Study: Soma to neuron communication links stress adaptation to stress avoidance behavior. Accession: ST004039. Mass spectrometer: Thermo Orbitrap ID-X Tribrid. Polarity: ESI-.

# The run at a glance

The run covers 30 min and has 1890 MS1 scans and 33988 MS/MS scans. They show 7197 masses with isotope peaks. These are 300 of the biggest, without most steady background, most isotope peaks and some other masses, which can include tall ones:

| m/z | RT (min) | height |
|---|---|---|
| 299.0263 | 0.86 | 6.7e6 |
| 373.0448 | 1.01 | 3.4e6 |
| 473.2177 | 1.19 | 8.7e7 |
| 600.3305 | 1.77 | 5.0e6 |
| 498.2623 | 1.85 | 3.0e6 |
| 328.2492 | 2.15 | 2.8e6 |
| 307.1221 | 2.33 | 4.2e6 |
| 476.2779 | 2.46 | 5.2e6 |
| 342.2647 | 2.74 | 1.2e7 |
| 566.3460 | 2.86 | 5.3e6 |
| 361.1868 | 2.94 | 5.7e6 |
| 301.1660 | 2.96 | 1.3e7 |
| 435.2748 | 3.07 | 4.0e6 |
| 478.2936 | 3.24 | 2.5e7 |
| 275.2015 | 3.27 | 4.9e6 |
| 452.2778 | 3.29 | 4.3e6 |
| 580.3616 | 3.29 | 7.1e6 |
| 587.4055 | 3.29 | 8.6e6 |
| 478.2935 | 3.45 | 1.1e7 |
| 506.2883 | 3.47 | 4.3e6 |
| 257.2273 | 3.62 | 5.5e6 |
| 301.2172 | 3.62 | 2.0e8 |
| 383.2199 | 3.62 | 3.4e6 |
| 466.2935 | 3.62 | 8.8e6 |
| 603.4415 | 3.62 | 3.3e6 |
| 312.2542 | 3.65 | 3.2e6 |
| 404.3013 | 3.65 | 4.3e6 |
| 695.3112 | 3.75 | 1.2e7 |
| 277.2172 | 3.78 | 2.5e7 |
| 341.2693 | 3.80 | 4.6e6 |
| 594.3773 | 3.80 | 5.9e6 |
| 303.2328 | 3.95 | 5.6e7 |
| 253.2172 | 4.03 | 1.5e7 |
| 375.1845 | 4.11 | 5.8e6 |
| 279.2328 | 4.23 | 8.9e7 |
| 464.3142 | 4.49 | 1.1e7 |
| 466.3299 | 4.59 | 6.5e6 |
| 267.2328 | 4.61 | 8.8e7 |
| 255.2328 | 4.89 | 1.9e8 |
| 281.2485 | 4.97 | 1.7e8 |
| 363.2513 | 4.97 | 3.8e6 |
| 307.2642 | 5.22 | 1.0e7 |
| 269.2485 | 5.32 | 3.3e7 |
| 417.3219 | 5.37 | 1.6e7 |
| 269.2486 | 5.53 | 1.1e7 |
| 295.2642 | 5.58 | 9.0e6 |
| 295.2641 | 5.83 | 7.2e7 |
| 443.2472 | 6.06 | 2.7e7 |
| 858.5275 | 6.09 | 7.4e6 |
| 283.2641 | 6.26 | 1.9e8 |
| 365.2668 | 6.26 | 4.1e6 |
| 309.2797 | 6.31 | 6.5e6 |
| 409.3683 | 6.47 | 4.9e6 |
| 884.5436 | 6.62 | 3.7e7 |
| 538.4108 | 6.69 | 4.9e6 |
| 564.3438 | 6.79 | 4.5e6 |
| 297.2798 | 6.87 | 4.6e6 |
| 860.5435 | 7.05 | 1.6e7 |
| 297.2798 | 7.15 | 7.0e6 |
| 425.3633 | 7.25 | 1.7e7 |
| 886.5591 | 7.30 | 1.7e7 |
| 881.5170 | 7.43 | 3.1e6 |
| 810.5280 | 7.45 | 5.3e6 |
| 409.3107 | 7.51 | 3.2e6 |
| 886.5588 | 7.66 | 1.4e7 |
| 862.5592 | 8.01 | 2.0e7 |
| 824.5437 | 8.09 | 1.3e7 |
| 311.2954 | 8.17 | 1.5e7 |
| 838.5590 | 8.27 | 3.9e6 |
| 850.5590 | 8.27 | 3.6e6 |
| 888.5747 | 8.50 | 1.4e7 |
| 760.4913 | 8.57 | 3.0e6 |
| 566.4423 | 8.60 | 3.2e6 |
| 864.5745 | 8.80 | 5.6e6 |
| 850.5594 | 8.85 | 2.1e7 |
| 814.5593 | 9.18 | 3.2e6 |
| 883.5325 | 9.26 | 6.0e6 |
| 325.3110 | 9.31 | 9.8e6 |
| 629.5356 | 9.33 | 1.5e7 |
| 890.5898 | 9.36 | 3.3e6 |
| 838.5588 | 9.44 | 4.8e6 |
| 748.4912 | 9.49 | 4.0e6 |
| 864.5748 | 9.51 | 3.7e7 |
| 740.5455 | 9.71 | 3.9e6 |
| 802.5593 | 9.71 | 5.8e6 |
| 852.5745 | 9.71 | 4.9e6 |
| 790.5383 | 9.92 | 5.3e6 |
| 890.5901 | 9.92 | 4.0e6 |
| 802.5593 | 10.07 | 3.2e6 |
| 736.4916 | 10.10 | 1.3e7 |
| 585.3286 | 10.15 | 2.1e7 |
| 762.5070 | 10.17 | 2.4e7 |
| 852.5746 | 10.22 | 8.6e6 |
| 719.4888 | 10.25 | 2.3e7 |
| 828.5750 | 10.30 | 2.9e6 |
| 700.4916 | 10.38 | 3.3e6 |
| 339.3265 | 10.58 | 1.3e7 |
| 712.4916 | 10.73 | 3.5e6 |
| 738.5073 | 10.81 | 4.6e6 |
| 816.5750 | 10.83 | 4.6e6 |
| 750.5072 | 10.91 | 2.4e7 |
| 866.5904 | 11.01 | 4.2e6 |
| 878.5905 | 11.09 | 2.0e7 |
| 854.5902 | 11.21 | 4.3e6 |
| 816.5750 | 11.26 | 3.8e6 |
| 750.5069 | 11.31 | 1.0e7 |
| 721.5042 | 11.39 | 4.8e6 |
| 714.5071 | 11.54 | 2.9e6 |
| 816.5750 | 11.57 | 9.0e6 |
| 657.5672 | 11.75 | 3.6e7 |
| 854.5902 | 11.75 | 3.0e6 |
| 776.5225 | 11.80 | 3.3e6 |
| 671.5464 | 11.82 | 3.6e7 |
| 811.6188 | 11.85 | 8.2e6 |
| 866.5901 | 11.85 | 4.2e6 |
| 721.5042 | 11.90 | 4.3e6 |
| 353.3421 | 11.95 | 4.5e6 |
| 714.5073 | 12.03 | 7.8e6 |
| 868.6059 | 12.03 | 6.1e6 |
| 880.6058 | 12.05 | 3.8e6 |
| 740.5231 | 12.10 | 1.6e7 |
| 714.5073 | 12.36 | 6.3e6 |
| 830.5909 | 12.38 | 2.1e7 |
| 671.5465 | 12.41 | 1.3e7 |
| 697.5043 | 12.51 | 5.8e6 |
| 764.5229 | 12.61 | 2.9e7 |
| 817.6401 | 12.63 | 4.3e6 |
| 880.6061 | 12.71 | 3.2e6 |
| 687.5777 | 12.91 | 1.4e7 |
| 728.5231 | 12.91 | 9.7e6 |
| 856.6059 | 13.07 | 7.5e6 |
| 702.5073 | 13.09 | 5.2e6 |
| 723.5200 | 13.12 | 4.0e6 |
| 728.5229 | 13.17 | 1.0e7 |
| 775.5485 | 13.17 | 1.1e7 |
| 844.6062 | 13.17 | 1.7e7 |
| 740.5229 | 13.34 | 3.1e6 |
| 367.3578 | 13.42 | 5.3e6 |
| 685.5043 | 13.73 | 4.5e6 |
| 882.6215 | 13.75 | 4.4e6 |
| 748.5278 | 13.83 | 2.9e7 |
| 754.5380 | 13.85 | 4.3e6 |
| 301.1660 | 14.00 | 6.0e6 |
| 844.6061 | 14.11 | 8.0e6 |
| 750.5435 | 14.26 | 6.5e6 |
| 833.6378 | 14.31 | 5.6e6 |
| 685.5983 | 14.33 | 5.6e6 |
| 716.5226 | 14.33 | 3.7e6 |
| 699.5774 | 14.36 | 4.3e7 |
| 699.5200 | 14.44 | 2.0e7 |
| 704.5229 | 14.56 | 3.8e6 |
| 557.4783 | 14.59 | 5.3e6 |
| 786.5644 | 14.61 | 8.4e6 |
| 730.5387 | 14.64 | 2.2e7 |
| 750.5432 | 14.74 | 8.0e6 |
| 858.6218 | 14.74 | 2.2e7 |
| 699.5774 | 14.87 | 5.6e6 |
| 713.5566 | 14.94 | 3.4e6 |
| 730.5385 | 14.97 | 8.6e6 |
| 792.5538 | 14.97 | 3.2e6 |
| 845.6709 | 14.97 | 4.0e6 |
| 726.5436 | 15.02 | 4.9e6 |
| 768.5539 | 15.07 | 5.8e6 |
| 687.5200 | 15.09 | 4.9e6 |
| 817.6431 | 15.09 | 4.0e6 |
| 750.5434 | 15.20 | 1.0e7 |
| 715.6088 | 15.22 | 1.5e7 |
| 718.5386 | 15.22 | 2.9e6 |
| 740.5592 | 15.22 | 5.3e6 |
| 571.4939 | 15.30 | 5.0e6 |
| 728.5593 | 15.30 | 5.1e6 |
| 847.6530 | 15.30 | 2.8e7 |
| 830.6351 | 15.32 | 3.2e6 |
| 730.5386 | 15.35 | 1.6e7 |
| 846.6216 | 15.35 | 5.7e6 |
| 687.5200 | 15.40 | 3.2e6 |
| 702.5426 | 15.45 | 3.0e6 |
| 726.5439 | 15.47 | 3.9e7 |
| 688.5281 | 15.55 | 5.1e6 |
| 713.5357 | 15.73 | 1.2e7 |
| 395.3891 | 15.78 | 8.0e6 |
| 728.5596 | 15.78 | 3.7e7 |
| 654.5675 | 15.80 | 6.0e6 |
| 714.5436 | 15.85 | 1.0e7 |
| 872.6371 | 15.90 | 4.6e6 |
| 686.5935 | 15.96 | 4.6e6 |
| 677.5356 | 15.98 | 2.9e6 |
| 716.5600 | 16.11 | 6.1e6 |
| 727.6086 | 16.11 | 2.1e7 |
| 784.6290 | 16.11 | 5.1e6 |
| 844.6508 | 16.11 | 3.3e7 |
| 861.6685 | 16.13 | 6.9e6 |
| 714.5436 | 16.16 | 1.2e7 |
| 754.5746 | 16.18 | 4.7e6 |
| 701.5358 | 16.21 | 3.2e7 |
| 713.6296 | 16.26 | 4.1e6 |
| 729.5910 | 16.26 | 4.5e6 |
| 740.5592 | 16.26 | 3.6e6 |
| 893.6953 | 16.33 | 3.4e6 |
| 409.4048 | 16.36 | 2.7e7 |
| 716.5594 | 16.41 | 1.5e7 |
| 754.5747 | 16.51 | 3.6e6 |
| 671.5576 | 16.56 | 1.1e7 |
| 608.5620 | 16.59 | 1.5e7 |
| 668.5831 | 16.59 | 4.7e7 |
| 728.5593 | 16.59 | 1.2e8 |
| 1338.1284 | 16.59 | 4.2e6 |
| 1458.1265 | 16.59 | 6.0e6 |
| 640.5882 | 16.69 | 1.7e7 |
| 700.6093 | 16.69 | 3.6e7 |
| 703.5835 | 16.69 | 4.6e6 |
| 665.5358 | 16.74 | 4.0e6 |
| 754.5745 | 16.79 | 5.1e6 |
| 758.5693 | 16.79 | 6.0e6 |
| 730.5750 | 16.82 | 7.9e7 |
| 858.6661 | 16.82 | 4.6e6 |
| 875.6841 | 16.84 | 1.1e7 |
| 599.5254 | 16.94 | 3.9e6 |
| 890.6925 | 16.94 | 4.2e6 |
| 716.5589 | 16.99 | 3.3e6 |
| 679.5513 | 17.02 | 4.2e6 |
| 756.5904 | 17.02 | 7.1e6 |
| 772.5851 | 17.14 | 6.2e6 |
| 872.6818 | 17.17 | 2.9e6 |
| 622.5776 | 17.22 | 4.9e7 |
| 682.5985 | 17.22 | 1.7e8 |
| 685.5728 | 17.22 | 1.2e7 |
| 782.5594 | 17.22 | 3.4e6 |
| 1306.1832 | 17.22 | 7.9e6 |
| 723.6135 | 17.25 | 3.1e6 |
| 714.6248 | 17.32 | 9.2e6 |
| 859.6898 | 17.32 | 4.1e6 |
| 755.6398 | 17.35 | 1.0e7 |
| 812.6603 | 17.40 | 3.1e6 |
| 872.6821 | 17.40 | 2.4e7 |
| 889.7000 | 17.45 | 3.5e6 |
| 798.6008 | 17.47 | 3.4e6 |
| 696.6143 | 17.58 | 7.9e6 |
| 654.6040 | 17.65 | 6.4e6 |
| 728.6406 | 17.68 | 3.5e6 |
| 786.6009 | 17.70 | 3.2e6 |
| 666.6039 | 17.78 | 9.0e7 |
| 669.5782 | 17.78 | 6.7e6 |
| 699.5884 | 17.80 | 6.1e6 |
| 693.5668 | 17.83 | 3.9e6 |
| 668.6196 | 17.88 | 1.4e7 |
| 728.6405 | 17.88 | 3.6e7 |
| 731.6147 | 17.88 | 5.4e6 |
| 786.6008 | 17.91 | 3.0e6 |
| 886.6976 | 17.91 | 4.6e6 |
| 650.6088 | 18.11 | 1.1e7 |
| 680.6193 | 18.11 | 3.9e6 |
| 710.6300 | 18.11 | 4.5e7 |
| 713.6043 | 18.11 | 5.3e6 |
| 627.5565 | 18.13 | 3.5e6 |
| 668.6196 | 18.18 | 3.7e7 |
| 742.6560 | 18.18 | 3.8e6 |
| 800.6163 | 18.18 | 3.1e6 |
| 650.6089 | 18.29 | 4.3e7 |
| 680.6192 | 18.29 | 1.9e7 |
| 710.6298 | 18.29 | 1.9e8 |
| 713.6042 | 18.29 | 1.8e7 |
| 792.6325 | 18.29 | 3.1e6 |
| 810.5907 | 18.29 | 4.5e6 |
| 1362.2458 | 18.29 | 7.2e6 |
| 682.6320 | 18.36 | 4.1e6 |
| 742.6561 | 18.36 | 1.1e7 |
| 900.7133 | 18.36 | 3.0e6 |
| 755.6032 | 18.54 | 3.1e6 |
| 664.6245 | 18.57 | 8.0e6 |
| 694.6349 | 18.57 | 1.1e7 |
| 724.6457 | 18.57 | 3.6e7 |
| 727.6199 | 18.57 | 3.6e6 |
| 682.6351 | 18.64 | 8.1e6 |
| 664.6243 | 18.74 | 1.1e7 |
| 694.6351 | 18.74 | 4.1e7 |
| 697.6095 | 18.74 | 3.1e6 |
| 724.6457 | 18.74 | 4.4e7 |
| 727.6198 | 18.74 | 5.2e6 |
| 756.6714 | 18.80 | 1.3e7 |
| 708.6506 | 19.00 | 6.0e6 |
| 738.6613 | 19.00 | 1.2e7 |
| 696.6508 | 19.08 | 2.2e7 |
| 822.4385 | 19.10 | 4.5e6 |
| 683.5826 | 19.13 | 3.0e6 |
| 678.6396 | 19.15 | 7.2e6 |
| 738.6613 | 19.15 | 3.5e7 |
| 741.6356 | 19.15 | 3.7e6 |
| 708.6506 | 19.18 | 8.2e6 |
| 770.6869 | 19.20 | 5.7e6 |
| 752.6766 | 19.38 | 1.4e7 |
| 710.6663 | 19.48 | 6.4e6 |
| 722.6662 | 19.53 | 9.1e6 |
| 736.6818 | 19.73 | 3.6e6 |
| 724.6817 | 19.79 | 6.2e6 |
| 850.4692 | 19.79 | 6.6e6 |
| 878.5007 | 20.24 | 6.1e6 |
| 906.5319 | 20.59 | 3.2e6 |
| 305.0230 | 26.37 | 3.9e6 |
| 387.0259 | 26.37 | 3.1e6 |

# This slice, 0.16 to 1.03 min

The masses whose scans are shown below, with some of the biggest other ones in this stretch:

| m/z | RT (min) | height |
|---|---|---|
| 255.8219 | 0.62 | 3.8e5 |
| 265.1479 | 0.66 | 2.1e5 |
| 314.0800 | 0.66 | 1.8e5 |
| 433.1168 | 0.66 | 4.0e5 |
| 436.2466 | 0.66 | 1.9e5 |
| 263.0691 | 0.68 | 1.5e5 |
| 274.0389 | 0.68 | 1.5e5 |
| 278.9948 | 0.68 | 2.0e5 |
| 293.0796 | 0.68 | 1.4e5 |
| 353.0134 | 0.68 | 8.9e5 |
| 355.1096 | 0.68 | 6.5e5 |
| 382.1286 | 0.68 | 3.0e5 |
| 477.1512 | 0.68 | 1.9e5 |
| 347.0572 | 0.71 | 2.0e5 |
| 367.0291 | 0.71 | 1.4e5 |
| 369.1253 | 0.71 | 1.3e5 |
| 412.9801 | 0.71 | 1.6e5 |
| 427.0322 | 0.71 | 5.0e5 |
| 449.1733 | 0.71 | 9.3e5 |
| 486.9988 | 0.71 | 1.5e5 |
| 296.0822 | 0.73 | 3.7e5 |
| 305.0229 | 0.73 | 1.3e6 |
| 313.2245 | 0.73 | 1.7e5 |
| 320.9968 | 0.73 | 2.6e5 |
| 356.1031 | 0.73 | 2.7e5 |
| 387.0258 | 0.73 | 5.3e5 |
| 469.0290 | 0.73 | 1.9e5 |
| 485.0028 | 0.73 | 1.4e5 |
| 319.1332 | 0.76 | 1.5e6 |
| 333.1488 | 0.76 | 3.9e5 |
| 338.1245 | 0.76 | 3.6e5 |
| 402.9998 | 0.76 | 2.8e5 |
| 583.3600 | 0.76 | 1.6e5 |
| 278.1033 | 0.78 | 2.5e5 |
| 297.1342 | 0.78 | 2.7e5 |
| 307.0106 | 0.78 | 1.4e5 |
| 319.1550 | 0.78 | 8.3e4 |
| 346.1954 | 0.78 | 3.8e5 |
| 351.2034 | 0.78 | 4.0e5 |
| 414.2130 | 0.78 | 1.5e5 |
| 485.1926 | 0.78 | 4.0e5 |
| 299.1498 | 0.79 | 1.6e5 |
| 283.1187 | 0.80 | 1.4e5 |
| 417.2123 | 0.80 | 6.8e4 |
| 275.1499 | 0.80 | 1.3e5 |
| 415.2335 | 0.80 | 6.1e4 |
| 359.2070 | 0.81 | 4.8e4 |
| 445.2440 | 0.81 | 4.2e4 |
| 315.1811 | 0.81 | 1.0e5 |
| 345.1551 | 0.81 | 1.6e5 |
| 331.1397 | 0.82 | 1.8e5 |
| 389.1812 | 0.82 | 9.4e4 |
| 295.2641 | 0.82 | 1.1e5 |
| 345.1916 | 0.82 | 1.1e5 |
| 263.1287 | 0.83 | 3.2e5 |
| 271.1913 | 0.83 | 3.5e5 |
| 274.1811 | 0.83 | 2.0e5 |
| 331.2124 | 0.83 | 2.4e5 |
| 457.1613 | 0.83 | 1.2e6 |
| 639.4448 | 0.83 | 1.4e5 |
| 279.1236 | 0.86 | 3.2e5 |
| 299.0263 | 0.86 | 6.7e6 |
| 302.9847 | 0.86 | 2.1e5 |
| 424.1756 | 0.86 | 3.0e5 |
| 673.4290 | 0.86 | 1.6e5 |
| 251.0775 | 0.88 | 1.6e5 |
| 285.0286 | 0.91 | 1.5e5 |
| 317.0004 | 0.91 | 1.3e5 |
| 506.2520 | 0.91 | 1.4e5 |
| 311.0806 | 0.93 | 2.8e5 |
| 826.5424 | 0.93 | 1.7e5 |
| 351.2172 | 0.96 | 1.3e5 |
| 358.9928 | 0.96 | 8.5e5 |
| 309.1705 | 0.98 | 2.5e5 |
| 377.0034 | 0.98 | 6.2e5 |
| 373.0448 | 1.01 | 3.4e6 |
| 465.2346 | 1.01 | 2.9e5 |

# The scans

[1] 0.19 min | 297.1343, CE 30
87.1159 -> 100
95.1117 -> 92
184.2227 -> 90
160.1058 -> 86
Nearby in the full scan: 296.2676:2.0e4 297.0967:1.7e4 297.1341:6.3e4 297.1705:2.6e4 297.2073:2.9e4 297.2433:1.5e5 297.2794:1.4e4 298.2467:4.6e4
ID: Tentative composition C15H21O6-. A better scan would help confirm this. The spectrum may be mixed.

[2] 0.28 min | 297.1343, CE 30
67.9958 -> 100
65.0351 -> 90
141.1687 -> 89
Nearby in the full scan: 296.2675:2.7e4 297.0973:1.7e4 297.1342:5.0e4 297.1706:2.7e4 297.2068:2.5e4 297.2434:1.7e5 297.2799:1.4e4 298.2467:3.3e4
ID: Tentative composition C15H21O6-. A better scan would help confirm this. The spectrum may be mixed.

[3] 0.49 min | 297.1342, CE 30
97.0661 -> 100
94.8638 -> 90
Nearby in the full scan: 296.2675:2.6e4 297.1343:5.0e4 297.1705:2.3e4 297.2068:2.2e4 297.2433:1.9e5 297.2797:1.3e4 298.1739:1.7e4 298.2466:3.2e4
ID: Tentative composition C15H21O6-. A better scan would help confirm this. The spectrum may be mixed.
Peak assignments:
  m/z 97.0661 C6H9O-

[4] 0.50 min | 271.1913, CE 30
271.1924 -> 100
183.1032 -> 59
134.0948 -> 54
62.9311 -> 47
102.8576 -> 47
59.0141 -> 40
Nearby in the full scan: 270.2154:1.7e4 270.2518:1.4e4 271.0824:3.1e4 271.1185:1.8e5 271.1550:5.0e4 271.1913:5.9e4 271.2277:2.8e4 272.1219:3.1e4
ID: Tentative composition C15H27O4-. The spectrum may be mixed.
Peak assignments:
  m/z 271.1924 C15H27O4- precursor
  m/z 183.1032 C10H15O3- (C5H12O lost)
  m/z 59.0141 C2H3O2-

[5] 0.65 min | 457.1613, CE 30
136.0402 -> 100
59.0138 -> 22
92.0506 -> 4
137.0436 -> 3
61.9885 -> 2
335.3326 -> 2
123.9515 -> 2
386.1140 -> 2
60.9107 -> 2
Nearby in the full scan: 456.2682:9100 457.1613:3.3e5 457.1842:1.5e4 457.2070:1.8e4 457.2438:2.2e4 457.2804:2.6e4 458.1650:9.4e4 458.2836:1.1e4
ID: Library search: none. Candidate ion formulas, none certain: C23H25N2O8- 0.79. The first would be C23H26N2O8 as [M-H]-. Under C23H25N2O8-: assigned ions: 136.0402 C7H6NO2-, 59.0138 C2H3O2-.

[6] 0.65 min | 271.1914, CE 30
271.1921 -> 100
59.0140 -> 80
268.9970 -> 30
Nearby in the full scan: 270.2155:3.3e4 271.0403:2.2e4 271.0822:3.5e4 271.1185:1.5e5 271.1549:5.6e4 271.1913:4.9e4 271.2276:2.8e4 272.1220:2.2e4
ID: The ion is C15H27O4-. A better scan would help confirm this. The spectrum may be mixed.
Peak assignments:
  m/z 271.1921 C15H27O4- precursor
  m/z 59.0140 C2H3O2-

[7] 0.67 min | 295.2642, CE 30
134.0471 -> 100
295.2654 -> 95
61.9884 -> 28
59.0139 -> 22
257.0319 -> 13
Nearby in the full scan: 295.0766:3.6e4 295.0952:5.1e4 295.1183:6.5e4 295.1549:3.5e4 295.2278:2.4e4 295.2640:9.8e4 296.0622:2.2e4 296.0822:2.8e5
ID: Tentative composition C19H35O2-. A better scan would help confirm this. Much of the strong signal is not assigned to this ion. The spectrum may be mixed.

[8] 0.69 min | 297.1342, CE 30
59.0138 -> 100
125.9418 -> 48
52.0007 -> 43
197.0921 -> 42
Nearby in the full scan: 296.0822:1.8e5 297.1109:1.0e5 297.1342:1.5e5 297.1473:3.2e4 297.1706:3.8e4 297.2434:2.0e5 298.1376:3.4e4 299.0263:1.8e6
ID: Tentative composition C15H21O6-. A better scan would help confirm this. The spectrum may be mixed.

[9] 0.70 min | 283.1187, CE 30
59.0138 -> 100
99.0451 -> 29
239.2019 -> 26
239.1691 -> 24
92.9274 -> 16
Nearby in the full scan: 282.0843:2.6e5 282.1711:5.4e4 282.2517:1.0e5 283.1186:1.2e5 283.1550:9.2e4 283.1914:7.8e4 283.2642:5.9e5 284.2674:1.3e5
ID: Tentative composition C14H19O6-. A better scan would help confirm this. The spectrum may be mixed.
Peak assignments:
  m/z 99.0451 C5H7O2-
  m/z 59.0138 C2H3O2-

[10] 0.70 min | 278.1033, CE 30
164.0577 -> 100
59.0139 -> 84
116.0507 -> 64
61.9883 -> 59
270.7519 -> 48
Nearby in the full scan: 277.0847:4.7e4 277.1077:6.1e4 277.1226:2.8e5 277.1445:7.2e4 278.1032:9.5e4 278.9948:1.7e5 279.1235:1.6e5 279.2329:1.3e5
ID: Tentative composition C14H16NO5-. A better scan would help confirm this.
Peak assignments:
  m/z 116.0507 C8H6N-
  m/z 59.0139 C2H3O2-

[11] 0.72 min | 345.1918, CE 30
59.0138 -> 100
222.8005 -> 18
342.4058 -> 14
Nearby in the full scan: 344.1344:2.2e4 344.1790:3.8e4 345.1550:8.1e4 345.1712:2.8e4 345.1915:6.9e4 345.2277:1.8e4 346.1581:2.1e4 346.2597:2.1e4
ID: The ion is C17H29O7-. A better scan would help confirm this. The spectrum may be mixed.
Peak assignments:
  m/z 59.0138 C2H3O2-

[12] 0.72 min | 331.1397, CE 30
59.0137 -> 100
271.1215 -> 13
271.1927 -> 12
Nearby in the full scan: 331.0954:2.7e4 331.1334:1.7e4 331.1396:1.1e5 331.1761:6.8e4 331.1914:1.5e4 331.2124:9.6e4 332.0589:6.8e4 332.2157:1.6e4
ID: Tentative composition C15H23O8-. The spectrum may be mixed.
Peak assignments:
  m/z 59.0137 C2H3O2-

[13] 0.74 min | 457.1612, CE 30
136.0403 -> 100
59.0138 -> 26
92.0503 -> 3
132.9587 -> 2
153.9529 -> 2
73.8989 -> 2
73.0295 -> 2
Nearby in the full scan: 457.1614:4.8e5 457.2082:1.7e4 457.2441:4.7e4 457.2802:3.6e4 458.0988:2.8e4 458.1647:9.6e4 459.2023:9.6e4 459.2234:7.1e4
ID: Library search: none. Candidate ion formulas, none certain: C23H25N2O8- 0.85. The first would be C23H26N2O8 as [M-H]-. Under C23H25N2O8-: assigned product ions: 136.0403 C7H6NO2-, 59.0138 C2H3O2-.

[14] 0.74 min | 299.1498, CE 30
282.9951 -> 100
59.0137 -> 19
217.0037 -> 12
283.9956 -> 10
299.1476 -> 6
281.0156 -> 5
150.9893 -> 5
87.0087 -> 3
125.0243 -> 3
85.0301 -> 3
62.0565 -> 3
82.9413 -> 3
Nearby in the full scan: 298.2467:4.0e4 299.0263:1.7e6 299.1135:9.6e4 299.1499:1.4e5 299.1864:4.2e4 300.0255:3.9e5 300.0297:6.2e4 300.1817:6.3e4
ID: The ion is C15H23O6-. Another ion of the same compound would help confirm this. The spectrum may be mixed.

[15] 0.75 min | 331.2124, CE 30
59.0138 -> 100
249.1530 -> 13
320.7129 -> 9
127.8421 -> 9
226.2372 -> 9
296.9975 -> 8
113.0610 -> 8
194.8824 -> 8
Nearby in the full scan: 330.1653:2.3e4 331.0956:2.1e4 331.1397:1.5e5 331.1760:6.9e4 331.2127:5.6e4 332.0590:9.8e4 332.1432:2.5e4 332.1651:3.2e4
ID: Tentative composition C17H31O6-. The spectrum may be mixed.
Peak assignments:
  m/z 113.0610 C6H9O2-
  m/z 59.0138 C2H3O2-

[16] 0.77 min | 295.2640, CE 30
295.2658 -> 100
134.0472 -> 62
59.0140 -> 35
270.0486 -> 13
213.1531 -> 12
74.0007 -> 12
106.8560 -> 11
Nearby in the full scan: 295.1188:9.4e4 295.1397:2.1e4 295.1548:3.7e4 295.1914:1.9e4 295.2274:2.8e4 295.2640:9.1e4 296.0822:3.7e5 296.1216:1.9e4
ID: Tentative composition C19H35O2-. A better scan would help confirm this. The spectrum may be mixed.

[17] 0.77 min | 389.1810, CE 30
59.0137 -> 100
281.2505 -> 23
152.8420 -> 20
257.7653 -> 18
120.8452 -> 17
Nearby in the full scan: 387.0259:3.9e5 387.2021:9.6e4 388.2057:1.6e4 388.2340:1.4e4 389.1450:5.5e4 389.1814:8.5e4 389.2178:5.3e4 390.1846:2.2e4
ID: The ion is C18H29O9-. A better scan would help confirm this. The spectrum may be mixed.
Peak assignments:
  m/z 59.0137 C2H3O2-

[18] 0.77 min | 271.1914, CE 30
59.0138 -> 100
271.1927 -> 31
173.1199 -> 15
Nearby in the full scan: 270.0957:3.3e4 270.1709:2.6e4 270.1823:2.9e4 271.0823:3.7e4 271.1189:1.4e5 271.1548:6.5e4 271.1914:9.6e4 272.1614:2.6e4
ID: The ion is C15H27O4-. A better scan would help confirm this. The spectrum may be mixed.
Peak assignments:
  m/z 271.1927 C15H27O4- precursor
  m/z 59.0138 C2H3O2-

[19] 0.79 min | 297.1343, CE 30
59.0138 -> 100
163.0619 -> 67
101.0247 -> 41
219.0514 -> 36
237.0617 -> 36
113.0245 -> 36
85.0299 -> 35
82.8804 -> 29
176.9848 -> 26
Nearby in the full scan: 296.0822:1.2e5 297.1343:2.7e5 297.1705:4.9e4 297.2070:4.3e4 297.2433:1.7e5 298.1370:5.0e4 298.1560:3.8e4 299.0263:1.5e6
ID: The ion is C15H21O6-. A better scan would help confirm this. The spectrum may be mixed.
Peak assignments:
  m/z 163.0619 C6H11O5-
  m/z 113.0245 C5H5O3-
  m/z 101.0247 C4H5O3-
  m/z 85.0299 C4H5O2-
  m/z 59.0138 C2H3O2-

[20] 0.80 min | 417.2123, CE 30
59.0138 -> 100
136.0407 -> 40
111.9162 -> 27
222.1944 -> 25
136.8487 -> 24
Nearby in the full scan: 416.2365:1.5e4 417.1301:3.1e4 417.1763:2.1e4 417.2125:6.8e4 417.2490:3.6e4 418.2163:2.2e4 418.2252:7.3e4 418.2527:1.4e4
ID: Tentative composition C20H33O9-. A better scan would help confirm this. Much of the strong signal is not assigned to this ion. The spectrum may be mixed.

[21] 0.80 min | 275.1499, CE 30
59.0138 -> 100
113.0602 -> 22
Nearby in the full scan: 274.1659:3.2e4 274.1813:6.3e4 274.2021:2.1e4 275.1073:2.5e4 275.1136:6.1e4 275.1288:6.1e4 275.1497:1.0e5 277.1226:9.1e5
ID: Ion C13H23O6-, likely [M-H]- of C13H24O6; structure open. The spectrum may be mixed.
Peak assignments:
  m/z 113.0602 C6H9O2-
  m/z 59.0138 C2H3O2-

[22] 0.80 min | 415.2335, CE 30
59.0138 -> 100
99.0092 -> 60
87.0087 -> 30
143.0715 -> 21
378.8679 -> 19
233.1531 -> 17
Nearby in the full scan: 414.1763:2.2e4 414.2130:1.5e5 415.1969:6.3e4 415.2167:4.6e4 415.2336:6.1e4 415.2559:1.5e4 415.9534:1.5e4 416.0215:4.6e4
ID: The ion is C21H35O8-. A better scan would help confirm this. The spectrum may be mixed.
Peak assignments:
  m/z 143.0715 C7H11O3-
  m/z 99.0092 C4H3O3-
  m/z 87.0087 C3H3O3-
  m/z 59.0138 C2H3O2-

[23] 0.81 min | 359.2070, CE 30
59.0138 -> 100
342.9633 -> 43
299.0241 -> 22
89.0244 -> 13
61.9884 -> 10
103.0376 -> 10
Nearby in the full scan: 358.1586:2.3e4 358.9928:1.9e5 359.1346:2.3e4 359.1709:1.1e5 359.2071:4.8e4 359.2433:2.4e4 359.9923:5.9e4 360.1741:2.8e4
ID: Tentative composition C18H31O7-. The spectrum may be mixed.
Peak assignments:
  m/z 89.0244 C3H5O3-
  m/z 59.0138 C2H3O2-

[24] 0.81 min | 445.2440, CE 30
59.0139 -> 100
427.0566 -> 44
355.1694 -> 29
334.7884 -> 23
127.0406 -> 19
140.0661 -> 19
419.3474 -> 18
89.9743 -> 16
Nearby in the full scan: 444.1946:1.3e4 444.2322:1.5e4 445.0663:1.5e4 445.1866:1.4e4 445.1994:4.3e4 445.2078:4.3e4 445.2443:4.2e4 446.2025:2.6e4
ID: The ion is C22H37O9-. Another ion of the same compound would help confirm this. Much of the strong signal is not assigned to this ion. The spectrum may be mixed.

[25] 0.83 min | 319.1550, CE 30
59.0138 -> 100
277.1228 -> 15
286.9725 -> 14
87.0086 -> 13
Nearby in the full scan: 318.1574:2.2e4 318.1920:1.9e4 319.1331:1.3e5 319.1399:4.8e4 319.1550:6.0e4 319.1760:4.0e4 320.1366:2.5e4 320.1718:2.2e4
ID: Tentative composition C18H23O5-. The spectrum may be mixed.
Peak assignments:
  m/z 87.0086 C3H3O3-
  m/z 59.0138 C2H3O2-

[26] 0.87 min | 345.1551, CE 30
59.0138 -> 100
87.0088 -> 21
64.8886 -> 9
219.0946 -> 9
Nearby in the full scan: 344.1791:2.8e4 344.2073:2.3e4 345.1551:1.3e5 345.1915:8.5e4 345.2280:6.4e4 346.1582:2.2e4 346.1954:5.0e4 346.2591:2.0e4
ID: The ion is C16H25O8-.
Peak assignments:
  m/z 87.0088 C3H3O3-
  m/z 59.0138 C2H3O2-

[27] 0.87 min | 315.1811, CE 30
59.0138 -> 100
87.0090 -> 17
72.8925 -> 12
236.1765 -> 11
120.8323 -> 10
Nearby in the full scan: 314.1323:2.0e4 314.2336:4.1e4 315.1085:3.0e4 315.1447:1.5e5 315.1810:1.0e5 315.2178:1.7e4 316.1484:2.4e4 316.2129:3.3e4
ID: The ion is C16H27O6-.
Peak assignments:
  m/z 87.0090 C3H3O3-
  m/z 59.0138 C2H3O2-

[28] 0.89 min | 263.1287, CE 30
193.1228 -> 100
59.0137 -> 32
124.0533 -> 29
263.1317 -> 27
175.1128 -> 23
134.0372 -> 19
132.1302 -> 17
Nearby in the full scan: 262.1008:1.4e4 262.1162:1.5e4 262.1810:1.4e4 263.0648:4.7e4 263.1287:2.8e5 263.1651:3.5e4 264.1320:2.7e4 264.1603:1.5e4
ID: The ion is C15H19O4-.
Peak assignments:
  m/z 263.1317 C15H19O4- precursor
  m/z 193.1228 C12H17O2- (C3H2O2 lost)
  m/z 175.1128 C12H15O- (C3H4O3 lost)
  m/z 134.0372 C8H6O2-•
  m/z 124.0533 C7H8O2-•
  m/z 59.0137 C2H3O2-

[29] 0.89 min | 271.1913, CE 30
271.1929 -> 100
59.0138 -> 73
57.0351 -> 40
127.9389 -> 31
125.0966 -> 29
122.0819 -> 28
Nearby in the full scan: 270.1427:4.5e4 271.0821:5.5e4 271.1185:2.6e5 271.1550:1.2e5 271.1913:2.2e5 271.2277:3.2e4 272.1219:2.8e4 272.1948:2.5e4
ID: The ion is C15H27O4-.
Peak assignments:
  m/z 271.1929 C15H27O4- precursor
  m/z 125.0966 C8H13O-
  m/z 59.0138 C2H3O2-
  m/z 57.0351 C3H5O-

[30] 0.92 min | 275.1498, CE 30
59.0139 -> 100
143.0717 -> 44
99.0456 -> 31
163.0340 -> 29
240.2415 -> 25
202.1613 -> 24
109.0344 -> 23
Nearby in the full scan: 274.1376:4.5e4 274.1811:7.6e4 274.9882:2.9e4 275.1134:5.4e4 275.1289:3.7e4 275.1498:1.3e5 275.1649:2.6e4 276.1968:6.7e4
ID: The ion is C13H23O6-.
Peak assignments:
  m/z 143.0717 C7H11O3-
  m/z 99.0456 C5H7O2-
  m/z 59.0139 C2H3O2-

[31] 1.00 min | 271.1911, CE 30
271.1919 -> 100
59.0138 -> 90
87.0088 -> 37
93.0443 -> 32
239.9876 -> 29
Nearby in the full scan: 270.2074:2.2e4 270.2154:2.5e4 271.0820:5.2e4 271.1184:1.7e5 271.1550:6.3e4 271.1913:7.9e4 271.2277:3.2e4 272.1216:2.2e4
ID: The ion is C15H27O4-.
Peak assignments:
  m/z 271.1919 C15H27O4- precursor
  m/z 87.0088 C3H3O3-
  m/z 59.0138 C2H3O2-

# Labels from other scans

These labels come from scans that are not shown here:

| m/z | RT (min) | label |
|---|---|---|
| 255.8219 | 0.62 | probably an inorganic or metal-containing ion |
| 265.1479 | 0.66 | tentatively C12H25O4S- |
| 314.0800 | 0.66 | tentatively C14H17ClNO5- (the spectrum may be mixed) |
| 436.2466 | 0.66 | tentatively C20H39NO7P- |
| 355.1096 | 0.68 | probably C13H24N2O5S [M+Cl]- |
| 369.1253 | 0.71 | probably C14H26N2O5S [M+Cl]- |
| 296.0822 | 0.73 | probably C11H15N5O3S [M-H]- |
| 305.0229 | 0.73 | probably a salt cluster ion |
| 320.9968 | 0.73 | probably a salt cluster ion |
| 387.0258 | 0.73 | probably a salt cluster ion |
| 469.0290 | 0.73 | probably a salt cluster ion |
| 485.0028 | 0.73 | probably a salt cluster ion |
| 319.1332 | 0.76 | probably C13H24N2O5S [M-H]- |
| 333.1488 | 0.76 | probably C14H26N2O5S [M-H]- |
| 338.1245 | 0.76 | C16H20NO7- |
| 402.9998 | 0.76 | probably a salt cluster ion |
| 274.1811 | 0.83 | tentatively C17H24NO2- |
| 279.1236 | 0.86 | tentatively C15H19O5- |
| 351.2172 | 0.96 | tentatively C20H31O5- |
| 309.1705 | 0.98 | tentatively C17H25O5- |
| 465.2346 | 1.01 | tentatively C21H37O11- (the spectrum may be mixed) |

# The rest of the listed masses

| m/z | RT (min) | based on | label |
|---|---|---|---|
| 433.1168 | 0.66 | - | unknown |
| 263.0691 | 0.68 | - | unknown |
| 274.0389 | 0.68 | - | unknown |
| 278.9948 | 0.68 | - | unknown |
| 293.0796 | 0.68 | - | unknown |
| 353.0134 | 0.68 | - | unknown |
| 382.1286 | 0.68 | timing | probably [M+NO3]- of the molecule that gives 355.1096 (C13H24N2O5S) |
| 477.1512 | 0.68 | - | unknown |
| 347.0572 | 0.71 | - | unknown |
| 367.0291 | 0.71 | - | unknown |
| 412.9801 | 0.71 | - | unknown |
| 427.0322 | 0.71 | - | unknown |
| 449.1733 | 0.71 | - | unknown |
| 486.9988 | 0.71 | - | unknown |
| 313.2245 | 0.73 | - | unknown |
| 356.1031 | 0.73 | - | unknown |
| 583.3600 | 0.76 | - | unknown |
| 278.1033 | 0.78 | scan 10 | tentatively C14H16NO5- |
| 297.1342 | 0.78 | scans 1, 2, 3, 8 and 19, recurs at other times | tentatively C15H21O6- (the spectrum may be mixed) (perhaps background, or a peak's tail) |
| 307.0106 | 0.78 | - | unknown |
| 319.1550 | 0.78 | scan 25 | tentatively C18H23O5- (the spectrum may be mixed) |
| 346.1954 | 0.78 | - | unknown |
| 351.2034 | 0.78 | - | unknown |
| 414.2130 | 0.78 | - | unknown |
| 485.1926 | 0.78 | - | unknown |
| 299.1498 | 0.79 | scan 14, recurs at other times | probably C15H23O6- (the spectrum may be mixed) (perhaps background, or a peak's tail) |
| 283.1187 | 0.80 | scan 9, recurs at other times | tentatively C14H19O6- (the spectrum may be mixed) (perhaps background, or a peak's tail) |
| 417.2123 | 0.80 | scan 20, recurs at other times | tentatively C20H33O9- (the spectrum may be mixed) (perhaps background, or a peak's tail) |
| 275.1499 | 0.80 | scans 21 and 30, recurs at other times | probably C13H24O6 [M-H]- (the spectrum may be mixed) (perhaps background, or a peak's tail) |
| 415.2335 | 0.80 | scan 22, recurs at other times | probably C21H35O8- (the spectrum may be mixed) (perhaps background, or a peak's tail) |
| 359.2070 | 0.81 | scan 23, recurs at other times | tentatively C18H31O7- (the spectrum may be mixed) (perhaps background, or a peak's tail) |
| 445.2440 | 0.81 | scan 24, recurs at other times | probably C22H37O9- (the spectrum may be mixed) (perhaps background, or a peak's tail) |
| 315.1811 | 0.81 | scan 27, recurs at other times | C16H27O6- (perhaps background, or a peak's tail) |
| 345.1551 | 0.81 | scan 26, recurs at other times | C16H25O8- (perhaps background, or a peak's tail) |
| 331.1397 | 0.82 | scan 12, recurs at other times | tentatively C15H23O8- (the spectrum may be mixed) (perhaps background, or a peak's tail) |
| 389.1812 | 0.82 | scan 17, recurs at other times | probably C18H29O9- (the spectrum may be mixed) (perhaps background, or a peak's tail) |
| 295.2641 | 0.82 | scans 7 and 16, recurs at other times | tentatively C19H35O2- (the spectrum may be mixed) (perhaps background, or a peak's tail) |
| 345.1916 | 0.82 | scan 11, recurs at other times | probably C17H29O7- (the spectrum may be mixed) (perhaps background, or a peak's tail) |
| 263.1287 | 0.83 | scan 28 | C15H19O4- |
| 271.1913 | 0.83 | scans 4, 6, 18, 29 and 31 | tentatively C15H27O4- (the spectrum may be mixed) |
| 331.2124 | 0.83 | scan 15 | tentatively C17H31O6- (the spectrum may be mixed) |
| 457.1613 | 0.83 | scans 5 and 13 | unknown |
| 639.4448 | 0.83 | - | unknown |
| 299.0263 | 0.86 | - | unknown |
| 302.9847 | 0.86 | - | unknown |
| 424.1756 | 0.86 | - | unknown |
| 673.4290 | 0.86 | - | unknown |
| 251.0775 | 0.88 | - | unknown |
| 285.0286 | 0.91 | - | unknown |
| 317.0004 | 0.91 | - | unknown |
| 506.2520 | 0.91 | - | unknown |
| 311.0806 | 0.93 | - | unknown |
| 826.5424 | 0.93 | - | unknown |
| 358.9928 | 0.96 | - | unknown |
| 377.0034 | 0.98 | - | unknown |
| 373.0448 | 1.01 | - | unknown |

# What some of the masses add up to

- At 0.68 min, 2 masses probably come from one molecule, C13H24N2O5S: 355.1096 [M+Cl]- and 382.1286 [M+NO3]-.